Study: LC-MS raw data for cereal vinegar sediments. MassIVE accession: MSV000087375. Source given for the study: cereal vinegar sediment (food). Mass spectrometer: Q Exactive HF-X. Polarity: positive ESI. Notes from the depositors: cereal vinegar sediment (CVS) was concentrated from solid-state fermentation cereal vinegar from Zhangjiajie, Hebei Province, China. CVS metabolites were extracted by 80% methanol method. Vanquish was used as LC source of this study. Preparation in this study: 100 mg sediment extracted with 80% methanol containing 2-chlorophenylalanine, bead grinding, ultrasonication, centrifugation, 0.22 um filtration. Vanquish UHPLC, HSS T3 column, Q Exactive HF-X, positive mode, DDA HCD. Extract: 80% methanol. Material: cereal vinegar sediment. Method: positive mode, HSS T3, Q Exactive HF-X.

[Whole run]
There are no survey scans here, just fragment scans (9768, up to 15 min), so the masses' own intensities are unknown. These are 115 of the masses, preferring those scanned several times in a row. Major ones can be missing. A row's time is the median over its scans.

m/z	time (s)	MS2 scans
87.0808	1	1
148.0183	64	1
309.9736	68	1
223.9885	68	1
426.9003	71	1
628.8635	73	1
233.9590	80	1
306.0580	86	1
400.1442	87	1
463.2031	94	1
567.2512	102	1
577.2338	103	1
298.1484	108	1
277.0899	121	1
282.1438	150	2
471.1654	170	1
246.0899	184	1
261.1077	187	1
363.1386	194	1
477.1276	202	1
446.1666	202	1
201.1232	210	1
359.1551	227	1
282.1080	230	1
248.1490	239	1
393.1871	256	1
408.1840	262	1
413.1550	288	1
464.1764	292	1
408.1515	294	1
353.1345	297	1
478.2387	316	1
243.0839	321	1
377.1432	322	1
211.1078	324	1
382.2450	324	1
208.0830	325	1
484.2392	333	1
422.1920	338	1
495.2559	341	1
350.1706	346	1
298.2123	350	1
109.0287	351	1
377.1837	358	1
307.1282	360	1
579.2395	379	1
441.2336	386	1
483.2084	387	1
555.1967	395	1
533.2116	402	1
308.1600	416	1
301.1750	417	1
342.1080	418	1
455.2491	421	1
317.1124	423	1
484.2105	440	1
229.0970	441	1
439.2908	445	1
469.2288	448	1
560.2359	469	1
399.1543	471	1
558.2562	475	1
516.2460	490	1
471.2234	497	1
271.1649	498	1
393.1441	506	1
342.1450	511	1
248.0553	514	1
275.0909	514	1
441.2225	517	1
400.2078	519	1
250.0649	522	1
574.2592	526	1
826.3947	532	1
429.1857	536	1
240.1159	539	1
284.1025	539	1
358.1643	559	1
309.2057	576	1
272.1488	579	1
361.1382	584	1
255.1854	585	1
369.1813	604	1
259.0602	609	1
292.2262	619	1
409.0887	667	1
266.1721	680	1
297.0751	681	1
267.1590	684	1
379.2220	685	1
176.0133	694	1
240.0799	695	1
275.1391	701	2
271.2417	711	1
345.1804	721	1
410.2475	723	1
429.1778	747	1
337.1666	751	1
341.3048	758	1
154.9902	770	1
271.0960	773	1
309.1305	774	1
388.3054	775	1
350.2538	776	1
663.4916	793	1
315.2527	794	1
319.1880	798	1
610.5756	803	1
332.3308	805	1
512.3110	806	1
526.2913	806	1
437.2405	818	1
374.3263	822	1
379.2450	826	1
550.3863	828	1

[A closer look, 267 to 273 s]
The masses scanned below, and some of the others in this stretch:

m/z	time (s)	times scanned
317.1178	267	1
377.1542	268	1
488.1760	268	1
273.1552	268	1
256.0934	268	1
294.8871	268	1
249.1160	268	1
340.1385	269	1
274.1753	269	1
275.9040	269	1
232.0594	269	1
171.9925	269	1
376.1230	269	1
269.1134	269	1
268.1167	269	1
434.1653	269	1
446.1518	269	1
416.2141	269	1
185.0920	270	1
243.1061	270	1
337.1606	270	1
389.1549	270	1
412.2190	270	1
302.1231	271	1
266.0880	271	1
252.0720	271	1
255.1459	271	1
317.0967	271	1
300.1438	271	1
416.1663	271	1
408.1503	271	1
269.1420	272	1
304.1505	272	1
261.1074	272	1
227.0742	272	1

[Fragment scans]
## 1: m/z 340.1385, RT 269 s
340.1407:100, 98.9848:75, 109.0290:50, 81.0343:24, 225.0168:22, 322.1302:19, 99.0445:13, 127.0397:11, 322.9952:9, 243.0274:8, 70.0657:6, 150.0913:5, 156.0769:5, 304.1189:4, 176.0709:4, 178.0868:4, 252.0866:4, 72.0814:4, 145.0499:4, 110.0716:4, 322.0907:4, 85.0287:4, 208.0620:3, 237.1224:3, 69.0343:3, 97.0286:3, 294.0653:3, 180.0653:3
Losses from the precursor: H2O to 322.1302. Ion formula probably C16H22NO7+. A better scan would help confirm this.

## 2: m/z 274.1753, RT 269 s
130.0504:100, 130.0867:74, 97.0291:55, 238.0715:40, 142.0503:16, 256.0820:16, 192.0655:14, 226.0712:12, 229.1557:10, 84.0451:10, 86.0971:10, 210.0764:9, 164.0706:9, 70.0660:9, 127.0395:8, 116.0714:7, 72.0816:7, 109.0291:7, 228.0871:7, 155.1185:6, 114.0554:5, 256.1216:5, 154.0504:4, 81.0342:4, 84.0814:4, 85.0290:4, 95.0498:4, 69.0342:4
Losses from the precursor: CH3NO to 229.1557. Fragments with one fitting formula: 142.0503 C6H8NO3+, 130.0867 C6H12NO2+, 130.0504 C5H8NO3+, 97.0291 C5H5O2+, 84.0451 C4H6NO+. No formula scored well. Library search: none.

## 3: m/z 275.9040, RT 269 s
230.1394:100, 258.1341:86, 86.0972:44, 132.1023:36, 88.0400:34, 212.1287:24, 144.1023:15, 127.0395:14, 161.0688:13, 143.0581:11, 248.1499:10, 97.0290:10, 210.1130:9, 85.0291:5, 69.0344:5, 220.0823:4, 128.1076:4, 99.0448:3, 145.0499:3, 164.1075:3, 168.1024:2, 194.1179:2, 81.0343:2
No formula scored well. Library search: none.

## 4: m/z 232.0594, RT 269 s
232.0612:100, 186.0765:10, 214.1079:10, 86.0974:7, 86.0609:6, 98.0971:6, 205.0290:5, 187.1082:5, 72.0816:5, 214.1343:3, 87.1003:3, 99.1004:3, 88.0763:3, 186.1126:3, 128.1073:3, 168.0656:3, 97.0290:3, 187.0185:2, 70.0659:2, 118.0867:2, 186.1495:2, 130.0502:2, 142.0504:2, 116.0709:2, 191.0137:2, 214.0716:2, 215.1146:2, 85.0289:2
Fragments with one fitting formula: 118.0867 C5H12NO2+, 97.0290 C5H5O2+, 88.0763 C4H10NO+, 86.0609 C4H8NO+, 70.0659 C4H8N+. Often a marker: 70.0659 (proline immonium); isomers are possible. No formula scored well. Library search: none.

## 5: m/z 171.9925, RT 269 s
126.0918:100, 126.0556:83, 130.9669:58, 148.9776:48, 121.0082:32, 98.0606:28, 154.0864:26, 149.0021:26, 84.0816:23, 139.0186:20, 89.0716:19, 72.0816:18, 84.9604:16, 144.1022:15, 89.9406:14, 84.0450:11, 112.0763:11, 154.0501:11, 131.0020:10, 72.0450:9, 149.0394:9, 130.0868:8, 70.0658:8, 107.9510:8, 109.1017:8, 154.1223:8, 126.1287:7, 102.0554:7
No formula scored well. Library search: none.

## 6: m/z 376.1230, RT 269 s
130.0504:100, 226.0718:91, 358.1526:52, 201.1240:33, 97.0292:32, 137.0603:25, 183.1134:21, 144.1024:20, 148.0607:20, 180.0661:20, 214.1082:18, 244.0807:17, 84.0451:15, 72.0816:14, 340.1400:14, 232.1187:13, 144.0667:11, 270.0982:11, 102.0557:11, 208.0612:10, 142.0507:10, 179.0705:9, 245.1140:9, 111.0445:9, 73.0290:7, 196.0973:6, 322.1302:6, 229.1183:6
Fragments with one fitting formula: 144.1024 C7H14NO2+, 137.0603 C8H9O2+, 130.0504 C5H8NO3+, 97.0292 C5H5O2+, 84.0451 C4H6NO+. Often a marker: 84.0451 (glutamate or glutamine fragment); isomers are possible. No formula scored well. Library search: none.

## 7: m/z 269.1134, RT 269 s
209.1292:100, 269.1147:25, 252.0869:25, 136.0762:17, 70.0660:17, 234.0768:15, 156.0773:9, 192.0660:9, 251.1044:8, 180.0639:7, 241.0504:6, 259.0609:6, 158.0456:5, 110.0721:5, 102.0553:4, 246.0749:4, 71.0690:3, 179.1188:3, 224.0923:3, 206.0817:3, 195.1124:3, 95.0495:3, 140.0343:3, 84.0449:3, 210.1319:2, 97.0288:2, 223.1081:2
Ion formula probably C12H17N2O5+.

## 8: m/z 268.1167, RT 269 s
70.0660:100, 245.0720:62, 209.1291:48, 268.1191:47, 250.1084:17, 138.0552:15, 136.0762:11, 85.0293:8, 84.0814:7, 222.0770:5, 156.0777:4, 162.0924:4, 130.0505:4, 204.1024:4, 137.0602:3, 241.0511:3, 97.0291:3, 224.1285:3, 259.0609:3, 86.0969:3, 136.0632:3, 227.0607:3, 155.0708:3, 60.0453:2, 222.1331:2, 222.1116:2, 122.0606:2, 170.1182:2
Losses from the precursor: H2O to 250.1084, C5H8O4 to 136.0762. Fragments with one fitting formula: 138.0552 C7H8NO2+, 136.0762 C8H10NO+, 85.0293 C4H5O2+, 84.0814 C5H10N+, 70.0660 C4H8N+. Often a marker: 70.0660 (proline immonium); isomers are possible. No formula scored well. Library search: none.

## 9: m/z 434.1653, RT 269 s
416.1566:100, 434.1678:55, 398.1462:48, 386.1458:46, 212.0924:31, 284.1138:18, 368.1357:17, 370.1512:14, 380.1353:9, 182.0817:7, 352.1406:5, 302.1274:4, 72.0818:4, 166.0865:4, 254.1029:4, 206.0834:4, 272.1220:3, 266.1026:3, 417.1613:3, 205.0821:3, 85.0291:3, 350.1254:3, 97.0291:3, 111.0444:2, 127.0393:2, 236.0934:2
Precursor ion composition C18H28NO11+; no structure assigned.

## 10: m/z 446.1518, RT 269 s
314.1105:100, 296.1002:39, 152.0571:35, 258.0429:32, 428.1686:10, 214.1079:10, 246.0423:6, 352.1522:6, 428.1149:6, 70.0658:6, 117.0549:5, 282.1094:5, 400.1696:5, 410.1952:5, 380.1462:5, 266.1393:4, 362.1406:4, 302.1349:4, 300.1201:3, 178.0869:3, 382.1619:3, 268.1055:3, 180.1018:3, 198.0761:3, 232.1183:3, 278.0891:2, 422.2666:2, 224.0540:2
Losses from the precursor: C5H8O4 to 314.1105. Ion C16H24N5O10+, likely [M+H]+ of C16H23N5O10; structure open. Class: Purine nucleosides.
Ranked candidates for C16H23N5O10 [M+H]+: O=C(CNc1nc2c(ncn2C2OC(CO)C(O)C2O)c(=O)[nH]1)C(O)C(O)C(O)CO (in silico): 11%; other: 89%

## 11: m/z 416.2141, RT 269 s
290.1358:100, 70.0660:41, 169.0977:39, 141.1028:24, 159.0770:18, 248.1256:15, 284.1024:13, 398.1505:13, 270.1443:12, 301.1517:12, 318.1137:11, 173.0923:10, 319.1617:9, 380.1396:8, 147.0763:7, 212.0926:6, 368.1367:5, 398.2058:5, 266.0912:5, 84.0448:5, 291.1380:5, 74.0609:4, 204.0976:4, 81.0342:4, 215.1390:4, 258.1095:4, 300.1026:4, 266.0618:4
Ion C17H30N5O7+, likely [M+H]+ of C17H29N5O7; structure open. Class: Polypeptides.

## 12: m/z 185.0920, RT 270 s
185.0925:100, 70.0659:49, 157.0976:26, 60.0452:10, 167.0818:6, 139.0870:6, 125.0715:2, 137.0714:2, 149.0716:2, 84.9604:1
Composition C8H13N2O3+; not identified further. Class: Carboxylic acids and derivatives.
Ranked candidates for C8H12N2O3 [M+H]+: O=C1NC(CO)C(=O)N2CCCC12: 47%; other: 53%

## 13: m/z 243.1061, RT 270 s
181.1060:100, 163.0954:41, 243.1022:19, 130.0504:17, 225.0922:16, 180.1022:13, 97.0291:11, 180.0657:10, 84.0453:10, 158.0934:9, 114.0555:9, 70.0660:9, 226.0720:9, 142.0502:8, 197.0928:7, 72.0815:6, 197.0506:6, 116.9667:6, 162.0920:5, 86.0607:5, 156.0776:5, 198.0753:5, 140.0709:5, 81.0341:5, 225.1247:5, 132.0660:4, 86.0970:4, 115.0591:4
Ion formula probably C11H16NO5+. The selected precursor is its M+1 isotope peak.

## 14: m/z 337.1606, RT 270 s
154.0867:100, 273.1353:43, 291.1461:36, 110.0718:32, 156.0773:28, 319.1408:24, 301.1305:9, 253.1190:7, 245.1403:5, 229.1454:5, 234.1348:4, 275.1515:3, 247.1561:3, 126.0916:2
Ion C13H25N2O8+, likely [M+H]+ of C13H24N2O8; structure open.

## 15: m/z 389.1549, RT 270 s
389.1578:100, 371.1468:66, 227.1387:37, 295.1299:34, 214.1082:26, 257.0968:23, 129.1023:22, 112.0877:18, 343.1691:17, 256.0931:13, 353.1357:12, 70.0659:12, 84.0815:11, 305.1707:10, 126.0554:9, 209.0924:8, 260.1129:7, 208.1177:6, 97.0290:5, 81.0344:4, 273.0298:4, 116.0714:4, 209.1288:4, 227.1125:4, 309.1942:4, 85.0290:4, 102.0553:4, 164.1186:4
Losses from the precursor: H2O to 371.1468, 2 H2O to 353.1357, C5H7NO3 to 260.1129, C6H12O6 to 209.0924. Ion formula probably C16H25N2O9+. A better scan would help confirm this.

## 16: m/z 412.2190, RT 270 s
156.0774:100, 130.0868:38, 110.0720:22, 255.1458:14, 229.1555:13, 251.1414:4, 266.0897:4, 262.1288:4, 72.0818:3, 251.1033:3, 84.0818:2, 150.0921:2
Ion C18H30N5O6+, likely [M+H]+ of C18H29N5O6; structure open.

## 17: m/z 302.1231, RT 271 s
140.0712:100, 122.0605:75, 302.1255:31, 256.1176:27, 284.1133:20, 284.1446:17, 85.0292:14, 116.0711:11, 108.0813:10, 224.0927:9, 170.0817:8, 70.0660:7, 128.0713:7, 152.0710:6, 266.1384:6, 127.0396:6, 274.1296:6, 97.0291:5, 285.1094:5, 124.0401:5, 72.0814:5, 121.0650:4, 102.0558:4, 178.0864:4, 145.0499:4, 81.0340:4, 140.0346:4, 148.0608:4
Ion C13H20NO7+, likely [M+H]+ of C13H19NO7; structure open.

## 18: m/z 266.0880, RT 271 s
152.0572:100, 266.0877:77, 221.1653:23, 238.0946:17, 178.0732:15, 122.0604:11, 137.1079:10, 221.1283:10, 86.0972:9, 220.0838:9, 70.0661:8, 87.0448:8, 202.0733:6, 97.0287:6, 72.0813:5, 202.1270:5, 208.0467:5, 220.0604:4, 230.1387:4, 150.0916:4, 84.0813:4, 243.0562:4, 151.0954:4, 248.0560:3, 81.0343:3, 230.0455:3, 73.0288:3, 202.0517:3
Losses from the precursor: CO to 238.0946. Fragments with one fitting formula: 97.0287 C5H5O2+, 87.0448 C4H7O2+, 72.0813 C4H10N+. Candidate ion formulas, none certain: C10H20NO3S2+, score 0.18. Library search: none.

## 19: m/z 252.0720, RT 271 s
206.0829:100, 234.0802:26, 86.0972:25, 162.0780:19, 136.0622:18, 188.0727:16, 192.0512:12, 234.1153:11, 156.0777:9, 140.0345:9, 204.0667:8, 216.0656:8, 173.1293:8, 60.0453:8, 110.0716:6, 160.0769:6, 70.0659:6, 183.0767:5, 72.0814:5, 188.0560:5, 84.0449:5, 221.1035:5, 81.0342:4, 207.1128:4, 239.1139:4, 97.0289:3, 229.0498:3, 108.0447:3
Losses from the precursor: C2H4O2 to 192.0512. Fragments with one fitting formula: 162.0780 C7H8N5+, 156.0777 C6H10N3O2+, 136.0622 C5H6N5+, 110.0716 C5H8N3+. Often a marker: 136.0622 (protonated adenine); isomers are possible. No formula scored well. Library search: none.

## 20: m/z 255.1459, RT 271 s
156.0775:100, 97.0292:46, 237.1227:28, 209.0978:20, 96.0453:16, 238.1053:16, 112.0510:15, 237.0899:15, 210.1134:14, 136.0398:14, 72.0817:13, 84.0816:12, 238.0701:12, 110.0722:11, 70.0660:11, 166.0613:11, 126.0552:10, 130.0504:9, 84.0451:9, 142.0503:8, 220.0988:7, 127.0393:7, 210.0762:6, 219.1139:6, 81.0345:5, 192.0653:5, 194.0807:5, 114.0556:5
Ion C11H19N4O3+, likely [M+H]+ of C11H18N4O3; structure open. Class: Carboxylic acids and derivatives.

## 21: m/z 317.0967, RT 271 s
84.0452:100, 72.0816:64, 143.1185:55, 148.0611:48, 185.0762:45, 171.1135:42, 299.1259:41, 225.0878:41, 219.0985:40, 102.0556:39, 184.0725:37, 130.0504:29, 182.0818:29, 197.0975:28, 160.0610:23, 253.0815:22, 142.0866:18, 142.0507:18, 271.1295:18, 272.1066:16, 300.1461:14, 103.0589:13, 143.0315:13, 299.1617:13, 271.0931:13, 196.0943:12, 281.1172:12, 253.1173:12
Losses from the precursor: CH2O2 to 271.0931, CH2O2 + H2O to 253.0815. Fragments with one fitting formula: 171.1135 C8H15N2O2+, 148.0611 C5H10NO4+, 143.1185 C7H15N2O+, 84.0452 C4H6NO+, 72.0816 C4H10N+. Often a marker: 84.0452 (glutamate or glutamine fragment); isomers are possible. Candidate ion formulas, none certain: C12H17N2O8+, score 0.25. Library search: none.

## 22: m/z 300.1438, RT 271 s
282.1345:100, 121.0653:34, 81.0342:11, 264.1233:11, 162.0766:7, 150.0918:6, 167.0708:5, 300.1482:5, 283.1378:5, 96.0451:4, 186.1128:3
Ion C14H22NO6+, likely [M+H]+ of C14H21NO6; structure open.
Ranked candidates for C14H21NO6 [M+H]+: Oc1ccc(CCNCC2(O)OCC(O)C(O)C2O)cc1 (in silico): 6%; OCC1OC(O)(CNCCc2ccc(O)cc2)C(O)C1O (in silico): 5%; other: 89%

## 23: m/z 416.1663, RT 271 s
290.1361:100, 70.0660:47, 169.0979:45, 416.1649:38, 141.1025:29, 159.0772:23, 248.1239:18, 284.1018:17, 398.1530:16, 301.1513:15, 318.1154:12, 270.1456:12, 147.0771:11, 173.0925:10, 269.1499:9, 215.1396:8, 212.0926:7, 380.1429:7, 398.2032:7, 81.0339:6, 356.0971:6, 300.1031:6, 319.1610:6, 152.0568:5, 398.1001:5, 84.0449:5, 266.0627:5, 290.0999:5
Ion formula probably C17H26N3O9+. Another ion of the same compound would help confirm this.

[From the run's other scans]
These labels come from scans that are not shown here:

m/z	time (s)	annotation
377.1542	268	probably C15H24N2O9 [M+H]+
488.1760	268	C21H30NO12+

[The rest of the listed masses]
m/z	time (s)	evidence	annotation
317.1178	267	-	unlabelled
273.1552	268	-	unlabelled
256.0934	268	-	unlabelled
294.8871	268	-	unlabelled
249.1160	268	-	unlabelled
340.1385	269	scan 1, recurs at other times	tentatively C16H22NO7+ (perhaps background, or a peak's tail)
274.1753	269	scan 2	unlabelled
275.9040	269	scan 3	unlabelled
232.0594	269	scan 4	unlabelled
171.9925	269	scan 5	unlabelled
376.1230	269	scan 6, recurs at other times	unlabelled (perhaps background, or a peak's tail)
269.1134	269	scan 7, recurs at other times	tentatively C12H17N2O5+ (perhaps background, or a peak's tail)
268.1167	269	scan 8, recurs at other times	unlabelled (perhaps background, or a peak's tail)
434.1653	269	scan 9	C18H28NO11+
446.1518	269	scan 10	probably C16H23N5O10 [M+H]+
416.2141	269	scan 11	probably C17H29N5O7 [M+H]+
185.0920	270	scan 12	C8H13N2O3+
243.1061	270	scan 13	perhaps an isotope peak of C11H16NO5+
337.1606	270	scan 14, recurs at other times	probably C13H24N2O8 [M+H]+ (perhaps background, or a peak's tail)
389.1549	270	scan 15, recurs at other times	tentatively C16H25N2O9+ (perhaps background, or a peak's tail)
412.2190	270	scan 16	probably C18H29N5O6 [M+H]+
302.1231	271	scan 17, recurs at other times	probably C13H19NO7 [M+H]+ (perhaps background, or a peak's tail)
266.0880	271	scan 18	unlabelled
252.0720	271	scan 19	unlabelled
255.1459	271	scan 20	probably C11H18N4O3 [M+H]+
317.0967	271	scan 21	unlabelled
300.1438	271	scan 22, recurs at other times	probably C14H21NO6 [M+H]+ (perhaps background, or a peak's tail)
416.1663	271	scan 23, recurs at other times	tentatively C17H26N3O9+ (perhaps background, or a peak's tail)
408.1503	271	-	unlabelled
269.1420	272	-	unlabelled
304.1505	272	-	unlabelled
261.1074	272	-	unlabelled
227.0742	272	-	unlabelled